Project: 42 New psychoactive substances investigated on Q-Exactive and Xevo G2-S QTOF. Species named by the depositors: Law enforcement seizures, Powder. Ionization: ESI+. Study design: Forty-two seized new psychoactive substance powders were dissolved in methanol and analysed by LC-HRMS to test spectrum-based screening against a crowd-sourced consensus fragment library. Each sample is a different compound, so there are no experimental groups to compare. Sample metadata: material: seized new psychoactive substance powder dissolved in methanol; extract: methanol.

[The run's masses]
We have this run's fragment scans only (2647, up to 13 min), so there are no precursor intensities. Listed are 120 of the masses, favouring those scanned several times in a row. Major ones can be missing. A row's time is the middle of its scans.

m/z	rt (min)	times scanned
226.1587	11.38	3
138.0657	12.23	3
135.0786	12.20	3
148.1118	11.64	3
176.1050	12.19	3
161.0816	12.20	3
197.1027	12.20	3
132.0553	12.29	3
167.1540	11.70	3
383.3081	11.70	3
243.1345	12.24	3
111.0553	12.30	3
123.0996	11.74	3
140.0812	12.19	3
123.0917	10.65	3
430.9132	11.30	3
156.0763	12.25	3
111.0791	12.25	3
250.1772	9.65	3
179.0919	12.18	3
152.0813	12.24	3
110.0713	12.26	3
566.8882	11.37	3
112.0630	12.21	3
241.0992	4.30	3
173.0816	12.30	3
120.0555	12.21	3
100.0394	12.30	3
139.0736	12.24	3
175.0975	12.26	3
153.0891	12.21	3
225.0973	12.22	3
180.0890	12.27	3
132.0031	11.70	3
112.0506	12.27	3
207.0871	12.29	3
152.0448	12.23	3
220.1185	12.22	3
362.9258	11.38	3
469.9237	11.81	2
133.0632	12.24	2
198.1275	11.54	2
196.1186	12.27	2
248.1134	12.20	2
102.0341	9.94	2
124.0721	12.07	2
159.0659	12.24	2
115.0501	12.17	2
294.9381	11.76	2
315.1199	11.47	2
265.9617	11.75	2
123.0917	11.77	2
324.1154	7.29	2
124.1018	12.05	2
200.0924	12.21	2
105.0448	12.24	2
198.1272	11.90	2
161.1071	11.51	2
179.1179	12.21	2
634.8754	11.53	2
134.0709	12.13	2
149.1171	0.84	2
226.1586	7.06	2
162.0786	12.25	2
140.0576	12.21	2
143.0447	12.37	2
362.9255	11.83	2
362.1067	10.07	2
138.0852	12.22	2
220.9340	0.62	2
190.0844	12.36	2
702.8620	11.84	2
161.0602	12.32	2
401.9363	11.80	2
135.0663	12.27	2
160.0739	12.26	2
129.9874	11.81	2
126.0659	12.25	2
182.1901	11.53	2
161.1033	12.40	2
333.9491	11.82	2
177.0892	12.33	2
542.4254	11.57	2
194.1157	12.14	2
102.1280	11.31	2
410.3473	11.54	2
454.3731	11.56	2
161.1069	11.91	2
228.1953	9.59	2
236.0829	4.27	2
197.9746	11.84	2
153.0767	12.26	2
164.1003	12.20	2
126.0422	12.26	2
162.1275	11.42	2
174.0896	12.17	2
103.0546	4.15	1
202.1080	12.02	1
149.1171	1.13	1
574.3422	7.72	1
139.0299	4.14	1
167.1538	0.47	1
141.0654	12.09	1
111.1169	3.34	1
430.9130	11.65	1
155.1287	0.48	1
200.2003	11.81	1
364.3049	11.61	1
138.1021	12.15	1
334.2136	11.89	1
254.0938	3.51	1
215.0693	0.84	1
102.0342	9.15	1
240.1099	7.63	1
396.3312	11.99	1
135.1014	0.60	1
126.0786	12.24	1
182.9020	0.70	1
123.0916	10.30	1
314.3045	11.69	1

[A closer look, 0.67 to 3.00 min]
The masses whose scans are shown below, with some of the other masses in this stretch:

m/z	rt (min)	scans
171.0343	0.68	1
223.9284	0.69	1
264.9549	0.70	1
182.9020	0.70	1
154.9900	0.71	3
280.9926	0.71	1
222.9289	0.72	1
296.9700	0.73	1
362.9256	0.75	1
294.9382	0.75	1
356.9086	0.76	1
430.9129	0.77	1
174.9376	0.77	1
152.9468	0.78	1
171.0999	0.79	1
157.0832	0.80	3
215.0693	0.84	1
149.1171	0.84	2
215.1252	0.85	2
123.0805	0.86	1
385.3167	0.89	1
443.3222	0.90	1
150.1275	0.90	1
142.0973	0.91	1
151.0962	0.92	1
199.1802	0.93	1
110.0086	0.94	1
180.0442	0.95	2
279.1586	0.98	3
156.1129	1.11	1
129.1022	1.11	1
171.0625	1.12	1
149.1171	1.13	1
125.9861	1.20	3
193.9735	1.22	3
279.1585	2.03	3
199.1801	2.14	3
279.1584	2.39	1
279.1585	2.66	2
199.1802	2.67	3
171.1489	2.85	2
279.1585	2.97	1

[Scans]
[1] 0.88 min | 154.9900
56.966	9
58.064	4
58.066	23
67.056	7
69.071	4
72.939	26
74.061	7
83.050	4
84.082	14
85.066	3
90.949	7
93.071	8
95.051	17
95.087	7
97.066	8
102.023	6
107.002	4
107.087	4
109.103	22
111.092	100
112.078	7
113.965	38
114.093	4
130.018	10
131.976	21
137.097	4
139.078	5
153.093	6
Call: Unassigned.

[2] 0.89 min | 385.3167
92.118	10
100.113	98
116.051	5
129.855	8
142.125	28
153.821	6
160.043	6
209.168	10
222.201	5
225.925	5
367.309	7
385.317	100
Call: C20H41N4O3+; most likely C20H40N4O3 as [M+H]+. No structure assigned. A better scan would help confirm this.
Annotated peaks:
- m/z 385.317 C20H41N4O3+ (precursor)
- m/z 367.309 C20H39N4O2+ (loss of H2O)
- m/z 142.125 C8H16NO+
- m/z 116.051 C8H6N+
- m/z 100.113 C6H14N+
Chance of each structure for C20H40N4O3 [M+H]+:
- CC(=O)NCCCCCCNC(=O)CCCCC(=O)NCCCCCCN (in silico), p=0.17
- none of these, p=0.83

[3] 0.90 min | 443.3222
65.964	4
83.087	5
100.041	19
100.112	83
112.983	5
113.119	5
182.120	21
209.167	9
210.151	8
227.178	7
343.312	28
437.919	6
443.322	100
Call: C22H43N4O5+; most likely C22H42N4O5 as [M+H]+. No structure assigned. A better scan would help confirm this.
Annotated peaks:
- m/z 443.322 C22H43N4O5+ (precursor)
- m/z 210.151 C12H20NO2+
- m/z 209.167 C12H21N2O+
- m/z 100.112 C6H14N+
- m/z 100.041 C4H6NO2+
- m/z 83.087 C6H11+
Chance of each structure for C22H42N4O5 [M+H]+:
- NCCCCCCNC(=O)CCCCC(=O)NCCCCCCNC(=O)CCC(=O)O (in silico), p=0.13
- none of these, p=0.87

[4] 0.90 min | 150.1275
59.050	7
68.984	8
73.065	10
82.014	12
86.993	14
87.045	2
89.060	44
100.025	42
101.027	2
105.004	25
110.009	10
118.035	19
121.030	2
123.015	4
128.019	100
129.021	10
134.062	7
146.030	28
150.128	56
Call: No annotation.

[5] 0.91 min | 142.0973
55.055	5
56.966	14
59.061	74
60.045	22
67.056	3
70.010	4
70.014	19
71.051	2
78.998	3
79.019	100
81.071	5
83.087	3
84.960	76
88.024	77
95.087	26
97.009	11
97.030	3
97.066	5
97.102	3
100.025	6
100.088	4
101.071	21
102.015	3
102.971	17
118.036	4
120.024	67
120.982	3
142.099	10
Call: C6H12N3O+; most likely C6H11N3O as [M+H]+. No structure assigned. Some main peaks are unassigned, so the spectrum may be mixed.

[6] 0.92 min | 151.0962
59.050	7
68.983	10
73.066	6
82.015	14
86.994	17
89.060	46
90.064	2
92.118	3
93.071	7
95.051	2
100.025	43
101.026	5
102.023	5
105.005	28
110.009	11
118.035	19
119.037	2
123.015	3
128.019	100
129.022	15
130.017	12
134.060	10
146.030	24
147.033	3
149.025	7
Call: The ion is C6H15O4+. Some main peaks are unassigned, so the spectrum may be mixed.

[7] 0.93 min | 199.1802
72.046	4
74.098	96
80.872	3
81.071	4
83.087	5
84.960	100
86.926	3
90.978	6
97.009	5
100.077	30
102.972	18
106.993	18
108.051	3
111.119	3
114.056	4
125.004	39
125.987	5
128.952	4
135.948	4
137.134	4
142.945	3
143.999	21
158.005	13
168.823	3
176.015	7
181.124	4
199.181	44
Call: The ion is C11H23N2O+. A better scan would help confirm this. Some main peaks are unassigned, so the spectrum may be mixed.

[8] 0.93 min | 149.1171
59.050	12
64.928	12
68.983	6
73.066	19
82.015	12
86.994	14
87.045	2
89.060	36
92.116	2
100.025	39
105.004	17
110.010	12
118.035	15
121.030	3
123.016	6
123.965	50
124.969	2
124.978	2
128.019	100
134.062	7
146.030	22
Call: C7H17O3+; most likely C7H16O3 as [M+H]+. No structure assigned. Some main peaks are unassigned, so the spectrum may be mixed.

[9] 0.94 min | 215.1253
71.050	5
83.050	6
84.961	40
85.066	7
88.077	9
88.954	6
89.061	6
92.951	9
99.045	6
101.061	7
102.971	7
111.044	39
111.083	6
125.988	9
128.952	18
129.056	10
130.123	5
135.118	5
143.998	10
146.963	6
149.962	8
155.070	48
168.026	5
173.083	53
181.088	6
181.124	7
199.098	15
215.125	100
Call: Small ions: 89.061 C4H9O2+.

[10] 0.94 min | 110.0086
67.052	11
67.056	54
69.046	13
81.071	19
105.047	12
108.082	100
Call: No confident match or formula.

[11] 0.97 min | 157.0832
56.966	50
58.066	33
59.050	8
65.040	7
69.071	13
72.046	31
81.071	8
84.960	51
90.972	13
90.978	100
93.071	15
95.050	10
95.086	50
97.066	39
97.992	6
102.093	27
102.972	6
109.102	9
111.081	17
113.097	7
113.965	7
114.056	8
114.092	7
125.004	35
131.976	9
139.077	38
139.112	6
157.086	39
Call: Tentative composition C6H14NaO3+. The call may need more than this one scan. Some main peaks are unassigned, so the spectrum may be mixed.

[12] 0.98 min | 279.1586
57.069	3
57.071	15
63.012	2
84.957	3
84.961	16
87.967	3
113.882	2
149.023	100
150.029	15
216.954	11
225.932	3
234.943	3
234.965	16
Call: C16H23O4+; most likely C16H22O4 as [M+H]+. No structure assigned.
Annotated peaks:
- m/z 149.023 C8H5O3+ (loss of C8H18O)
- m/z 57.071 C4H9+
Chance of each structure for C16H22O4 [M+H]+:
- Diisobutyl phthalate, CC(C)COC(=O)c1ccccc1C(=O)OCC(C)C, p=0.17
- Dibutyl phthalate, CCCCOC(=O)c1ccccc1C(=O)OCCCC, p=0.10
- Octyl hydrogen phthalate, CCCCCCCCOC(=O)c1ccccc1C(=O)O, p=0.03
- none of these, p=0.70

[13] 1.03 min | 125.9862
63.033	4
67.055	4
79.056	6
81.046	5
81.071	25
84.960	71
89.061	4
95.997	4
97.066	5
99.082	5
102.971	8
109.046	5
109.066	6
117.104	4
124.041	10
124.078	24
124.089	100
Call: Unknown.

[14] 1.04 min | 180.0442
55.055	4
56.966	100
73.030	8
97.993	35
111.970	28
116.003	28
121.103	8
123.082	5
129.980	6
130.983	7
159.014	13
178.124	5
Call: Probably not a sample metabolite as such: calcium adduct ion, CaC6H10N3O+.

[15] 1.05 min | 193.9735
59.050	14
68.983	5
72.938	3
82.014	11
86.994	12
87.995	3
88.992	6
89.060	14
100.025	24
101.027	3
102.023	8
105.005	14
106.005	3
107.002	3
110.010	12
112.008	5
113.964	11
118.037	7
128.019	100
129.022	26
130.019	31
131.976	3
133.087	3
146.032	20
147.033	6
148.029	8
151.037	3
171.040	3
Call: Unassigned.

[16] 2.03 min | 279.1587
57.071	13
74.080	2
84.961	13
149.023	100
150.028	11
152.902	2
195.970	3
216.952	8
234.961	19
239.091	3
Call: C16H23O4+; most likely C16H22O4 as [M+H]+. No structure assigned.
Annotated peaks:
- m/z 149.023 C8H5O3+ (loss of C8H18O)
- m/z 57.071 C4H9+

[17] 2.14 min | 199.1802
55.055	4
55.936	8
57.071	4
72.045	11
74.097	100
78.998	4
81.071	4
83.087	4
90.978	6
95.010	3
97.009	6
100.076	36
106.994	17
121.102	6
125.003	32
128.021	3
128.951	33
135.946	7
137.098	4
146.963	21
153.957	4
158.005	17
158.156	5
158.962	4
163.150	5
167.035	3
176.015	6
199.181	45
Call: C11H23N2O+; most likely C11H22N2O as [M+H]+. No structure assigned. Class: Organic carbonic acids and derivatives.
Annotated peaks:
- m/z 199.181 C11H23N2O+ (precursor)
- m/z 121.102 C9H13+
- m/z 100.076 C5H10NO+ (loss of C6H13N)
- m/z 74.097 C4H12N+ (loss of C7H11NO)
- m/z 72.045 C3H6NO+ (loss of C8H17N)
Chance of each structure for C11H22N2O [M+H]+:
- 3-cyclohexyl-1,1-diethylurea, CCN(CC)C(=O)NC1CCCCC1, p=0.36
- none of these, p=0.64

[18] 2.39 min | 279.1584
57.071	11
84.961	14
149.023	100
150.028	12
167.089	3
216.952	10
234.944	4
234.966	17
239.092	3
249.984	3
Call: C16H23O4+; most likely C16H22O4 as [M+H]+. No structure assigned.
Annotated peaks:
- m/z 149.023 C8H5O3+ (loss of C8H18O)
- m/z 57.071 C4H9+

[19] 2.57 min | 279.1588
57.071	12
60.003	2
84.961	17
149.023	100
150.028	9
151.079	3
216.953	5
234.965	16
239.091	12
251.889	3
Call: C16H23O4+; most likely C16H22O4 as [M+H]+. No structure assigned. Class: Benzene and substituted derivatives.
Annotated peaks:
- m/z 149.023 C8H5O3+ (loss of C8H18O)
- m/z 57.071 C4H9+

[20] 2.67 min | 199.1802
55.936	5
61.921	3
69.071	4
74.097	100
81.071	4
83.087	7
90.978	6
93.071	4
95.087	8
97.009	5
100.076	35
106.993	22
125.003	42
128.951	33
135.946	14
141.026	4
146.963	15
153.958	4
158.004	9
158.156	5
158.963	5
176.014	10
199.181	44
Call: C11H23N2O+; most likely C11H22N2O as [M+H]+. No structure assigned.
Annotated peaks:
- m/z 199.181 C11H23N2O+ (precursor)
- m/z 100.076 C5H10NO+ (loss of C6H13N)
- m/z 95.087 C7H11+ (loss of C4H12N2O)
- m/z 83.087 C6H11+ (loss of C5H12N2O)
- m/z 81.071 C6H9+ (loss of C5H14N2O)
- m/z 74.097 C4H12N+ (loss of C7H11NO)
Chance of each structure for C11H22N2O [M+H]+:
- 3-cyclohexyl-1,1-diethylurea, CCN(CC)C(=O)NC1CCCCC1, p=0.36
- none of these, p=0.64

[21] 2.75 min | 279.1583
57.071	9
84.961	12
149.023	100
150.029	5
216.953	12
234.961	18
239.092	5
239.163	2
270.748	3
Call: C16H23O4+; most likely C16H22O4 as [M+H]+. No structure assigned.
Annotated peaks:
- m/z 149.023 C8H5O3+ (loss of C8H18O)
- m/z 57.071 C4H9+

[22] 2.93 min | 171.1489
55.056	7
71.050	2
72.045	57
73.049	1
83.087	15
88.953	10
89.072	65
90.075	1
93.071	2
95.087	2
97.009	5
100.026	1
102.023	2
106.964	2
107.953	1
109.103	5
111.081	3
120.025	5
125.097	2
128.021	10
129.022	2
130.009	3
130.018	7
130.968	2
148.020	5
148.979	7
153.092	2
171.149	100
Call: C9H19N2O+; most likely C9H18N2O as [M+H]+. No structure assigned.
Annotated peaks:
- m/z 171.149 C9H19N2O+ (precursor)
- m/z 111.081 C7H11O+ (loss of C2H8N2)
- m/z 109.103 C8H13+ (loss of CH6N2O)
- m/z 89.072 C3H9N2O+ (loss of C6H10)
- m/z 83.087 C6H11+ (loss of C3H8N2O)
- m/z 72.045 C3H6NO+ (loss of C6H13N)
- m/z 55.056 C4H7+ (loss of C5H12N2O)
Chance of each structure for C9H18N2O [M+H]+:
- 3-Cyclohexyl-1,1-dimethylurea, CN(C)C(=O)NC1CCCCC1, p=0.48
- none of these, p=0.52

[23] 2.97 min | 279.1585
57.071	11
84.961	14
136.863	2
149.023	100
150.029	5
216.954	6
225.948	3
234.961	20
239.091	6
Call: C16H23O4+; most likely C16H22O4 as [M+H]+. No structure assigned.
Annotated peaks:
- m/z 149.023 C8H5O3+ (loss of C8H18O)
- m/z 57.071 C4H9+

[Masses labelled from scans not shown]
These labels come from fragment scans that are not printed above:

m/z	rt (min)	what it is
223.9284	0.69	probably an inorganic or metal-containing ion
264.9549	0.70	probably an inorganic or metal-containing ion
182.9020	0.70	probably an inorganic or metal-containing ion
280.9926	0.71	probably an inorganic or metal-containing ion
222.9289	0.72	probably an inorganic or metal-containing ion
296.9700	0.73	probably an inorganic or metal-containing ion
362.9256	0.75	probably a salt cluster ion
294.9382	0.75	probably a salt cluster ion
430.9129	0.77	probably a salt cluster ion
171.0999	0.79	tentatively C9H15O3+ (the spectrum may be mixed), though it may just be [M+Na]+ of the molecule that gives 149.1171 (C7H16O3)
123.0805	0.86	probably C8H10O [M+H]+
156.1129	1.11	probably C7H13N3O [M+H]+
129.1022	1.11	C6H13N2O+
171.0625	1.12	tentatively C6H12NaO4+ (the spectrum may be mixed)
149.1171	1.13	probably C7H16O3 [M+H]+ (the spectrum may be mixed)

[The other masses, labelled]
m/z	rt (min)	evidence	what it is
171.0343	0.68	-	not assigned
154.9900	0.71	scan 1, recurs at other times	not assigned (perhaps background, or a peak's tail)
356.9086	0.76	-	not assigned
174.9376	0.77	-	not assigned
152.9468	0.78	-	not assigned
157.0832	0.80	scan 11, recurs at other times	tentatively C6H14NaO3+ (the spectrum may be mixed) (perhaps background, or a peak's tail)
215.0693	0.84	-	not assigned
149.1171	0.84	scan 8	probably C7H16O3 [M+H]+ (the spectrum may be mixed)
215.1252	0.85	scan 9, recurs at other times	not assigned (perhaps background, or a peak's tail)
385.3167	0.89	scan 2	probably C20H40N4O3 [M+H]+
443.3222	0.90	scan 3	probably C22H42N4O5 [M+H]+
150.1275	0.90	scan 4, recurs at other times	not assigned (perhaps background, or a peak's tail)
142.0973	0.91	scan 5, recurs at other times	probably C6H11N3O [M+H]+ (the spectrum may be mixed) (perhaps background, or a peak's tail)
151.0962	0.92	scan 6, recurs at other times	probably C6H15O4+ (the spectrum may be mixed) (perhaps background, or a peak's tail)
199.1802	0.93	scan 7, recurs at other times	probably C11H23N2O+ (the spectrum may be mixed) (perhaps background, or a peak's tail)
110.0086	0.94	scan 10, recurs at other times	not assigned (perhaps background, or a peak's tail)
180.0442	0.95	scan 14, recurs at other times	probably a calcium adduct ion (perhaps background, or a peak's tail)
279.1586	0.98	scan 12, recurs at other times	probably C16H22O4 [M+H]+ (perhaps background, or a peak's tail)
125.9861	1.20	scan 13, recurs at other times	not assigned (perhaps background, or a peak's tail)
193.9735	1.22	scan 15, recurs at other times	not assigned (perhaps background, or a peak's tail)
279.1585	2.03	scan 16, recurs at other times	probably C16H22O4 [M+H]+ (perhaps background, or a peak's tail)
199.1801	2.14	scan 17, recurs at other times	probably C11H22N2O [M+H]+ (perhaps background, or a peak's tail)
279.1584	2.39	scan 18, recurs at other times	probably C16H22O4 [M+H]+ (perhaps background, or a peak's tail)
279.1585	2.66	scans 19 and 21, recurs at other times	probably C16H22O4 [M+H]+ (perhaps background, or a peak's tail)
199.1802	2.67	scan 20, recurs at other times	probably C11H22N2O [M+H]+ (perhaps background, or a peak's tail)
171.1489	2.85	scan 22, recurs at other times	probably C9H18N2O [M+H]+ (perhaps background, or a peak's tail)
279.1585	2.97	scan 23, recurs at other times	probably C16H22O4 [M+H]+ (perhaps background, or a peak's tail)